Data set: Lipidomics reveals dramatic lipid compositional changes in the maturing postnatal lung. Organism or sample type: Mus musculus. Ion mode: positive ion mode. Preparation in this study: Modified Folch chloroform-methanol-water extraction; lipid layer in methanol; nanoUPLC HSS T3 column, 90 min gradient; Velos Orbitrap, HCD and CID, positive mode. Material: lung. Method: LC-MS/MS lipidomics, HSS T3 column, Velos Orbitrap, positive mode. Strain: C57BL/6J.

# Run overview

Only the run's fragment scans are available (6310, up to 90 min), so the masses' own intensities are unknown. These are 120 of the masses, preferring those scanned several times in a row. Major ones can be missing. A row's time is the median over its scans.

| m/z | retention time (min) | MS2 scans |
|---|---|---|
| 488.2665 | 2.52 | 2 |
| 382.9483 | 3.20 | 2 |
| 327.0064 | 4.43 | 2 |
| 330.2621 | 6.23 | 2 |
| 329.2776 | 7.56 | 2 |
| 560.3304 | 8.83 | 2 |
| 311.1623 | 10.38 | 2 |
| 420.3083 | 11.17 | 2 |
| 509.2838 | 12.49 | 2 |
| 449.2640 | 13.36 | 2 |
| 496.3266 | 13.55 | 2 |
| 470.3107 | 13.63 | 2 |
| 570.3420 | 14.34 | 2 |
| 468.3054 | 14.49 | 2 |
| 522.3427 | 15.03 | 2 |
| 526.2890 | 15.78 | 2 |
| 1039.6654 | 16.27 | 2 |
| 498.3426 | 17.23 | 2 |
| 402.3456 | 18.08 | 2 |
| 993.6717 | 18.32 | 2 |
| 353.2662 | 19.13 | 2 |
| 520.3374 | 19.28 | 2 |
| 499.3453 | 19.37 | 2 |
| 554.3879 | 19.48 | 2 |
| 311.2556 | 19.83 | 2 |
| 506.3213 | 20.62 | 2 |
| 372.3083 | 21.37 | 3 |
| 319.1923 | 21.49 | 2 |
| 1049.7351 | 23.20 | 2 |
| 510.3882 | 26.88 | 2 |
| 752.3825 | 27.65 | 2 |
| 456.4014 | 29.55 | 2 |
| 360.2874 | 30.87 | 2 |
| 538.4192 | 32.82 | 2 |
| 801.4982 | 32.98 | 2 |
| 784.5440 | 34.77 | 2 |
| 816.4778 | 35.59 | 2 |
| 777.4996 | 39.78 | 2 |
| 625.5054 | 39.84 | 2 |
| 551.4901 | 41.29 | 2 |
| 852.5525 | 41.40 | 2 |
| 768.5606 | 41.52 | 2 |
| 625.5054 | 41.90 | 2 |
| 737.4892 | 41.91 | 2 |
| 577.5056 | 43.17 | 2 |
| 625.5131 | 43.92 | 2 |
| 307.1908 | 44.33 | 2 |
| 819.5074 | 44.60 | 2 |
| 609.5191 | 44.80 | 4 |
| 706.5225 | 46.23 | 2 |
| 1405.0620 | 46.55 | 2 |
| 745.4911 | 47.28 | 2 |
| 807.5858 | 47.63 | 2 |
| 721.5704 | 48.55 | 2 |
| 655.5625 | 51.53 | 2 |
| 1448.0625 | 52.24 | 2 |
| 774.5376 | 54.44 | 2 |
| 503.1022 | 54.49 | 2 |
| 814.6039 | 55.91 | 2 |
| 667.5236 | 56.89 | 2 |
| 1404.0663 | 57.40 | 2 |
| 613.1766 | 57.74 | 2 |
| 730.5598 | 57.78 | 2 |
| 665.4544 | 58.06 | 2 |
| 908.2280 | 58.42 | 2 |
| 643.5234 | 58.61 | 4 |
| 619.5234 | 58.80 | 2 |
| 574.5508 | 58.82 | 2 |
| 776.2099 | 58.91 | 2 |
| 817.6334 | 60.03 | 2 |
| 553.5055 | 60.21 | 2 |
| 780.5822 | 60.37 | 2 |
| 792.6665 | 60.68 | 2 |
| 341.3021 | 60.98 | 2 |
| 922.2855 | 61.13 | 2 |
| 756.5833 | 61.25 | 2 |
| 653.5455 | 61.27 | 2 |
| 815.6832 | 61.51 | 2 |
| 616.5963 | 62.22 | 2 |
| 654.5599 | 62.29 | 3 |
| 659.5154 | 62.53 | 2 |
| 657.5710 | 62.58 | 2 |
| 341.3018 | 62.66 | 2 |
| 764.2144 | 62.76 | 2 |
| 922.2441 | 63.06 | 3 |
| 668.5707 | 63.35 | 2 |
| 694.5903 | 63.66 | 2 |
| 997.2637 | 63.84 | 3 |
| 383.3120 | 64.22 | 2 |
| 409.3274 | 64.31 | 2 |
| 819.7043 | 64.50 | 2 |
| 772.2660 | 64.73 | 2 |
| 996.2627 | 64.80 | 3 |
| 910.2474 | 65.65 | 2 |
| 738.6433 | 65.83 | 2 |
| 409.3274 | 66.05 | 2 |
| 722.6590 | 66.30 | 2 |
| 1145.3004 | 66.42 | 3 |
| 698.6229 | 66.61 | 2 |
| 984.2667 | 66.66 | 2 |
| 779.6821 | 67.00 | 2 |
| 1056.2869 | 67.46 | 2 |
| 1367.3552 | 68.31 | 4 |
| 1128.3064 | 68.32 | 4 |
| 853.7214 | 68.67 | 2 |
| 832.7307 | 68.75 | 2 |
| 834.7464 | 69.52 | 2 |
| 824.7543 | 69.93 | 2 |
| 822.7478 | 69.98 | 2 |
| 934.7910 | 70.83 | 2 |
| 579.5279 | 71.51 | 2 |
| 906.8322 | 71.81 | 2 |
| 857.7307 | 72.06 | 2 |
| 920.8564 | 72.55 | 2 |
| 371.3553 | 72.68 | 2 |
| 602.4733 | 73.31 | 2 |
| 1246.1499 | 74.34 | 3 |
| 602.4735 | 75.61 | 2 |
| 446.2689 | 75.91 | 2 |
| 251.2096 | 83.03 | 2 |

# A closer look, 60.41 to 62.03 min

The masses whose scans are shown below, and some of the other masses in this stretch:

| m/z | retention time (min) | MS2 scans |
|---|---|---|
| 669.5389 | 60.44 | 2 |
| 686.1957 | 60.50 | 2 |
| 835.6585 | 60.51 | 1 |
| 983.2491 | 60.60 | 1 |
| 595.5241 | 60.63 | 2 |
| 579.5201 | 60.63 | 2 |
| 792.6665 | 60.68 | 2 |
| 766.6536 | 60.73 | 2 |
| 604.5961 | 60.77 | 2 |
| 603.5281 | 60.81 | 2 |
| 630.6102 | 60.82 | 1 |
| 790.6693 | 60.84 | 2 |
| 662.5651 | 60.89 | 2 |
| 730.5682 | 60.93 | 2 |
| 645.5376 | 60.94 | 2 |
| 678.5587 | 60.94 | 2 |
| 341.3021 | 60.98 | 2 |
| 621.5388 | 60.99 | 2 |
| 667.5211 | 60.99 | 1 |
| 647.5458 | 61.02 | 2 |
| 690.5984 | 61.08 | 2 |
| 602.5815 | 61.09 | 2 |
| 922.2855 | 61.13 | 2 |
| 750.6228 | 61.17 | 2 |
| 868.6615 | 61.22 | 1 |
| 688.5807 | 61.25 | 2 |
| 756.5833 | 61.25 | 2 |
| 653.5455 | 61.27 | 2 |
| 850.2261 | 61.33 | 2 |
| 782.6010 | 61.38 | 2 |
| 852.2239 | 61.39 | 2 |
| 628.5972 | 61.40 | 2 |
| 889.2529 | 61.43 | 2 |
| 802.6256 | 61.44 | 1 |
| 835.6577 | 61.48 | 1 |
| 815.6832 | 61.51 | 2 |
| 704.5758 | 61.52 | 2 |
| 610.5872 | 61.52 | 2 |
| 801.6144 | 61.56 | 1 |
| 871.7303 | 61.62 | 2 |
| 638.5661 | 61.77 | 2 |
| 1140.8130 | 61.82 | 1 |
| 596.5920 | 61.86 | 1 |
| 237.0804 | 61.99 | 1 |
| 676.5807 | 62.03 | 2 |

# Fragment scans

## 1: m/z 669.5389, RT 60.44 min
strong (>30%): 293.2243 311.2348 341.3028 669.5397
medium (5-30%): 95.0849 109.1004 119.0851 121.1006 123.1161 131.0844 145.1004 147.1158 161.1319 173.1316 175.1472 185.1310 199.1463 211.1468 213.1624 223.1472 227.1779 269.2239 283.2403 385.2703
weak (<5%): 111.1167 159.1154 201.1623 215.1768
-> C43H72O5, seen as [M+H]+: DG 18:0_22:6. Chain lengths come from the fragments; sn-positions and double-bond positions are open.
Annotated peaks:
- 669.5397: C43H73O5+ (precursor)
- 385.2703: C25H37O3+
- 341.3028: C21H41O3+
- 311.2348: C22H31O+
- 293.2243: C22H29+
- 283.2403: C21H31+
- 269.2239: C20H29+
- 227.1779: C17H23+
- 223.1472: C17H19+
- 213.1624: C16H21+
- 211.1468: C16H19+
- 201.1623: C15H21+
- 199.1463: C15H19+
- 185.1310: C14H17+
- 175.1472: C13H19+
- 173.1316: C13H17+
- 161.1319: C12H17+
- 159.1154: C12H15+
- 147.1158: C11H15+
- 145.1004: C11H13+
- 131.0844: C10H11+
- 123.1161: C9H15+
- 121.1006: C9H13+
- 119.0851: C9H11+
- 109.1004: C8H13+
- 95.0849: C7H11+

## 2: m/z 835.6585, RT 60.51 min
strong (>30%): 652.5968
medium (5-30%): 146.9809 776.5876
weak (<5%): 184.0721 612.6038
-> Lipid SM 42:2;O2 (C47H93N2O6P, [M+Na]+); chains and positions are not fixed.
Annotated peaks:
- 776.5876: C44H84NNaO6P+ (loss of C3H9N)
- 146.9809: C2H5NaO4P+

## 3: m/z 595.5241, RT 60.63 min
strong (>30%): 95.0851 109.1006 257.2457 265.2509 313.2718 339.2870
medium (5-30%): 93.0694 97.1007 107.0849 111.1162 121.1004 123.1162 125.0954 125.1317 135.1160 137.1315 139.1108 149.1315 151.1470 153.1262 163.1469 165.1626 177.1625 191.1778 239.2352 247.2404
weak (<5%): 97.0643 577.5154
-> Likely formula C37H70O5 ([M+H]+, ion C37H71O5+). Class: Glycerolipids.
Annotated peaks:
- 577.5154: C37H69O4+ (loss of H2O)
- 339.2870: C21H39O3+
- 313.2718: C19H37O3+
- 265.2509: C18H33O+
- 257.2457: C16H33O2+
- 247.2404: C18H31+
- 239.2352: C16H31O+
- 191.1778: C14H23+
- 177.1625: C13H21+
- 165.1626: C12H21+
- 163.1469: C12H19+
- 153.1262: C10H17O+
- 151.1470: C11H19+
- 149.1315: C11H17+
- 139.1108: C9H15O+
- 137.1315: C10H17+
- 135.1160: C10H15+
- 125.1317: C9H17+
- 125.0954: C8H13O+
- 123.1162: C9H15+
- 121.1004: C9H13+
- 111.1162: C8H15+
- 109.1006: C8H13+
- 107.0849: C8H11+
- 97.1007: C7H13+
- 97.0643: C6H9O+
- 95.0851: C7H11+
- 93.0694: C7H9+

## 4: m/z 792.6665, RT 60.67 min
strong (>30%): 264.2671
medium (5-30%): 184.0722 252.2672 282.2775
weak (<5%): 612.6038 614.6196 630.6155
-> Probably HexCer 42:2;O2, C48H91NO8, as [M+H-H2O]+.
Annotated peaks:
- 614.6196: C42H80NO+ (loss of C6H10O6)
- 282.2775: C18H36NO+
- 264.2671: C18H34N+
- 252.2672: C17H34N+

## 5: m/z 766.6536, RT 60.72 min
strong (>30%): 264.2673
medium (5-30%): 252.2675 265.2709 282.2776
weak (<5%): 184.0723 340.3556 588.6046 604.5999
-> Likely formula C46H89NO8 ([M+H-H2O]+, ion C46H88NO7+). Class: Sphingolipids.
Annotated peaks:
- 588.6046: C40H78NO+ (loss of C6H10O6)
- 282.2776: C18H36NO+
- 264.2673: C18H34N+
- 252.2675: C17H34N+

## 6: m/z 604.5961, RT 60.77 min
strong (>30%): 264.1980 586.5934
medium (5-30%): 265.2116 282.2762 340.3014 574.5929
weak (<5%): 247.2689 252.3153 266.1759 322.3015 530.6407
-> Ion formula C40H78NO2+; adduct and structure open. A better scan would help confirm this.

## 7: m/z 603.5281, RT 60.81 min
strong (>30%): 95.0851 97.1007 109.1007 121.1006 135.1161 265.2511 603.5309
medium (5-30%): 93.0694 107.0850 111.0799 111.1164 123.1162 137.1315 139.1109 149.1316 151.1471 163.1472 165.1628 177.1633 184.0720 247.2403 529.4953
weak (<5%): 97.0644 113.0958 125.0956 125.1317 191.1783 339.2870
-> Likely formula C39H72O5 ([M+H-H2O]+, ion C39H71O4+).
Annotated peaks:
- 603.5309: C39H71O4+ (precursor)
- 529.4953: C36H65O2+ (loss of C3H6O2)
- 339.2870: C21H39O3+
- 265.2511: C18H33O+
- 247.2403: C18H31+
- 177.1633: C13H21+
- 165.1628: C12H21+
- 163.1472: C12H19+
- 151.1471: C11H19+
- 149.1316: C11H17+
- 139.1109: C9H15O+
- 137.1315: C10H17+
- 135.1161: C10H15+
- 125.1317: C9H17+
- 125.0956: C8H13O+
- 123.1162: C9H15+
- 121.1006: C9H13+
- 113.0958: C7H13O+
- 111.1164: C8H15+
- 111.0799: C7H11O+
- 109.1007: C8H13+
- 107.0850: C8H11+
- 97.1007: C7H13+
- 97.0644: C6H9O+
- 95.0851: C7H11+
- 93.0694: C7H9+

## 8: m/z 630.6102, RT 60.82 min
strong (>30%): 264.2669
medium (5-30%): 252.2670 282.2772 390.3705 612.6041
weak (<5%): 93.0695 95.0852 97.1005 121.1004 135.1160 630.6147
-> Level 3: Cer 18:1;O2/24:1 | C42H81NO3 | [M+H-H2O]+. Double-bond positions are not determined.
Annotated peaks:
- 630.6147: C42H80NO2+ (precursor)
- 612.6041: C42H78NO+ (loss of H2O)
- 390.3705: C26H48NO+
- 282.2772: C18H36NO+
- 264.2669: C18H34N+
- 252.2670: C17H34N+

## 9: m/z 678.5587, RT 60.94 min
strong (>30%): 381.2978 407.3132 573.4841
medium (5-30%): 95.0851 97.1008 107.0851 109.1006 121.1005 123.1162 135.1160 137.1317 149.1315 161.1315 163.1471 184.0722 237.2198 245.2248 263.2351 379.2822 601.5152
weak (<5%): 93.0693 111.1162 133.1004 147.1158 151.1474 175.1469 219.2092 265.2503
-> Likely formula C41H72O6 ([M+NH4]+, ion C41H76NO6+). Class: Glycerolipids.
Annotated peaks:
- 601.5152: C39H69O4+ (loss of C2H7NO2)
- 573.4841: C37H65O4+ (loss of C4H11NO2)
- 407.3132: C25H43O4+
- 381.2978: C23H41O4+
- 379.2822: C23H39O4+
- 265.2503: C18H33O+
- 263.2351: C18H31O+
- 245.2248: C18H29+
- 237.2198: C16H29O+
- 219.2092: C16H27+
- 175.1469: C13H19+
- 163.1471: C12H19+
- 161.1315: C12H17+
- 149.1315: C11H17+
- 137.1317: C10H17+
- 135.1160: C10H15+
- 133.1004: C10H13+
- 123.1162: C9H15+
- 121.1005: C9H13+
- 109.1006: C8H13+
- 107.0851: C8H11+
- 97.1008: C7H13+
- 95.0851: C7H11+
- 93.0693: C7H9+

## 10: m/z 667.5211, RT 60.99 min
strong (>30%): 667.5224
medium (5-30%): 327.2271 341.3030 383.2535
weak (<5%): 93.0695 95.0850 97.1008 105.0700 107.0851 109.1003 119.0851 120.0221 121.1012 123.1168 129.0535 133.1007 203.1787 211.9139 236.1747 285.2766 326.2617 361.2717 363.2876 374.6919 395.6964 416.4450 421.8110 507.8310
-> Tentative composition C41H72NaO5+.
Annotated peaks:
- 667.5224: C41H72NaO5+ (precursor)
- 383.2535: C23H36NaO3+
- 363.2876: C23H39O3+
- 361.2717: C23H37O3+
- 341.3030: C21H41O3+
- 327.2271: C20H32NaO2+
- 285.2766: C18H37O2+
- 203.1787: C15H23+
- 133.1007: C10H13+
- 123.1168: C9H15+
- 121.1012: C9H13+
- 119.0851: C9H11+
- 109.1003: C8H13+
- 95.0850: C7H11+
- 93.0695: C7H9+

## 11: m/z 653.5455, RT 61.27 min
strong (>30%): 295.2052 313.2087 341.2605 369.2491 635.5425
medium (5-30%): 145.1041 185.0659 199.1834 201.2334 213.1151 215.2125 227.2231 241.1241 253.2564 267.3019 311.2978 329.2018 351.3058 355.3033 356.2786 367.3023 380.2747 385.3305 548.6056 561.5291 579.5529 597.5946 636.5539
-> Tentative composition C43H73O4+. A better scan would help confirm this.

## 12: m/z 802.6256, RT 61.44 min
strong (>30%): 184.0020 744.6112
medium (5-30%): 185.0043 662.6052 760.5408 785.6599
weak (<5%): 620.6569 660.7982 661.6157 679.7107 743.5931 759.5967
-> Tentative composition C45H89NO8P+.

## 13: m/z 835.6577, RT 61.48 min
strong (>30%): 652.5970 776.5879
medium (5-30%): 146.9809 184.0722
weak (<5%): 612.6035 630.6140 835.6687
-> Lipid SM 42:2;O2 (C47H93N2O6P, [M+Na]+); chains and positions are not fixed.
Annotated peaks:
- 835.6687: C47H93N2NaO6P+ (precursor)
- 776.5879: C44H84NNaO6P+ (loss of C3H9N)
- 146.9809: C2H5NaO4P+

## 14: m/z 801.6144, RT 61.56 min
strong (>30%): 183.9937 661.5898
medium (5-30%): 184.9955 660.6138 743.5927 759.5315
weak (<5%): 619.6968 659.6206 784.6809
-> Tentative composition C45H87NO8P+.

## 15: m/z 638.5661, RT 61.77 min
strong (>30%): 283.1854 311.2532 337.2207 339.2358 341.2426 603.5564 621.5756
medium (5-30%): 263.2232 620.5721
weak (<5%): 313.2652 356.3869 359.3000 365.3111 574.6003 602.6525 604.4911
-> Tentative composition C39H76NO5+. Some main peaks are unassigned, so the spectrum may be mixed.

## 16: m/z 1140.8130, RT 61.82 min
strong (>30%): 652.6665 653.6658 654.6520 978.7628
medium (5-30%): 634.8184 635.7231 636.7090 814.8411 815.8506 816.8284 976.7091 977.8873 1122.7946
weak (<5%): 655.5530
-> Tentative composition C60H116NO18+. The selected precursor is its M+2 isotope peak.

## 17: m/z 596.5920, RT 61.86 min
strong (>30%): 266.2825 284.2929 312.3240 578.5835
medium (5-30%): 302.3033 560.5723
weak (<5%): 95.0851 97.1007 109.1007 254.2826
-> C38H77NO3, seen as [M+H]+: Cer 38:0;O2.
Annotated peaks:
- 578.5835: C38H76NO2+ (loss of H2O)
- 560.5723: C38H74NO+ (loss of 2 H2O)
- 312.3240: C20H42NO+
- 302.3033: C18H40NO2+
- 284.2929: C18H38NO+
- 266.2825: C18H36N+
- 254.2826: C17H36N+
- 109.1007: C8H13+
- 97.1007: C7H13+
- 95.0851: C7H11+

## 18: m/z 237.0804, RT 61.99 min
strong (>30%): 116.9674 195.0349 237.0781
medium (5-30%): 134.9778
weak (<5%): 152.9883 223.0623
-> Likely inorganic or metal-containing ion.

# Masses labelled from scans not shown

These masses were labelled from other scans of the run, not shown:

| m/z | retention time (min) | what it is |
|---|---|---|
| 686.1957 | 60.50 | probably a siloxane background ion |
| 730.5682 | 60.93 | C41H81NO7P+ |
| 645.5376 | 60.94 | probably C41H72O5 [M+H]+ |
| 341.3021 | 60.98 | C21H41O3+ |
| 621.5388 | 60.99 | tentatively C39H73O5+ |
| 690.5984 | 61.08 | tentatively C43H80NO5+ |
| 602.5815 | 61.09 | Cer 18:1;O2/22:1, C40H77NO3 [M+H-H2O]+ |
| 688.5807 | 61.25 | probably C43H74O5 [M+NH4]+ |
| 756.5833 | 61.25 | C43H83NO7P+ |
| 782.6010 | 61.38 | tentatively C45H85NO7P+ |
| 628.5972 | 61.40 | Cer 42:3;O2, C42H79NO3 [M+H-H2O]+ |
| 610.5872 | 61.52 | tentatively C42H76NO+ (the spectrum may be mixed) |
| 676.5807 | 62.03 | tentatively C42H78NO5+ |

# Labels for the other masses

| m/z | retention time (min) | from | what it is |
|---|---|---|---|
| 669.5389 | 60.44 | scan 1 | putatively DG 18:0_22:6, C43H72O5 [M+H]+ |
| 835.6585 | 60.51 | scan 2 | SM 42:2;O2, C47H93N2O6P [M+Na]+ |
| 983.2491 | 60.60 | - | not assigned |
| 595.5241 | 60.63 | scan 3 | probably C37H70O5 [M+H]+ |
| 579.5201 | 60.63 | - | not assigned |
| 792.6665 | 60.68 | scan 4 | likely HexCer 42:2;O2, C48H91NO8 [M+H-H2O]+ |
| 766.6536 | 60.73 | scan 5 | probably C46H89NO8 [M+H-H2O]+ |
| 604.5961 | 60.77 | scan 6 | probably C40H78NO2+ |
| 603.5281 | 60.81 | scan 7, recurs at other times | probably C39H72O5 [M+H-H2O]+ (perhaps background, or a peak's tail) |
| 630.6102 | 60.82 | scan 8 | Cer 18:1;O2/24:1, C42H81NO3 [M+H-H2O]+ |
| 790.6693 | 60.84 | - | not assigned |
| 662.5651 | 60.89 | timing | probably [M+NH4]+ of the molecule that gives 645.5376 (C41H72O5) |
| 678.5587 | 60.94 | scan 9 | probably C41H72O6 [M+NH4]+ |
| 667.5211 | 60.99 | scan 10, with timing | probably [M+Na]+ of the molecule that gives 645.5376 (C41H72O5) |
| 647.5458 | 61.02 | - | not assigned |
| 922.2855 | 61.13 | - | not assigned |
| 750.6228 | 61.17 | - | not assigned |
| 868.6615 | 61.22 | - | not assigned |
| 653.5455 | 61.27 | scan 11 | tentatively C43H73O4+ |
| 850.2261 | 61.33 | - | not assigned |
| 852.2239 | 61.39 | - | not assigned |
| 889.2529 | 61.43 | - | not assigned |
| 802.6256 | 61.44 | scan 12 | tentatively C45H89NO8P+ |
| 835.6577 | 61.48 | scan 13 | SM 42:2;O2, C47H93N2O6P [M+Na]+ |
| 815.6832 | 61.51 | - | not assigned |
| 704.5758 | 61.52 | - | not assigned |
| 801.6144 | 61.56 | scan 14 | perhaps an isotope peak of C45H87NO8P+ |
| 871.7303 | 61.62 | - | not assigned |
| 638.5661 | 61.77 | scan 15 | tentatively C39H76NO5+ (the spectrum may be mixed) |
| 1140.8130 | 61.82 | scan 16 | perhaps an isotope peak of C60H116NO18+ |
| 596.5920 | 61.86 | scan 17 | putatively Cer 38:0;O2, C38H77NO3 [M+H]+ |
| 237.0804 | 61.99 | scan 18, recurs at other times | probably an inorganic or metal-containing ion (perhaps background, or a peak's tail) |

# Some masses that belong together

- At 60.94 min, 3 masses probably come from one molecule, C41H72O5: 645.5376 [M+H]+, 667.5211 [M+Na]+ and 662.5651 [M+NH4]+.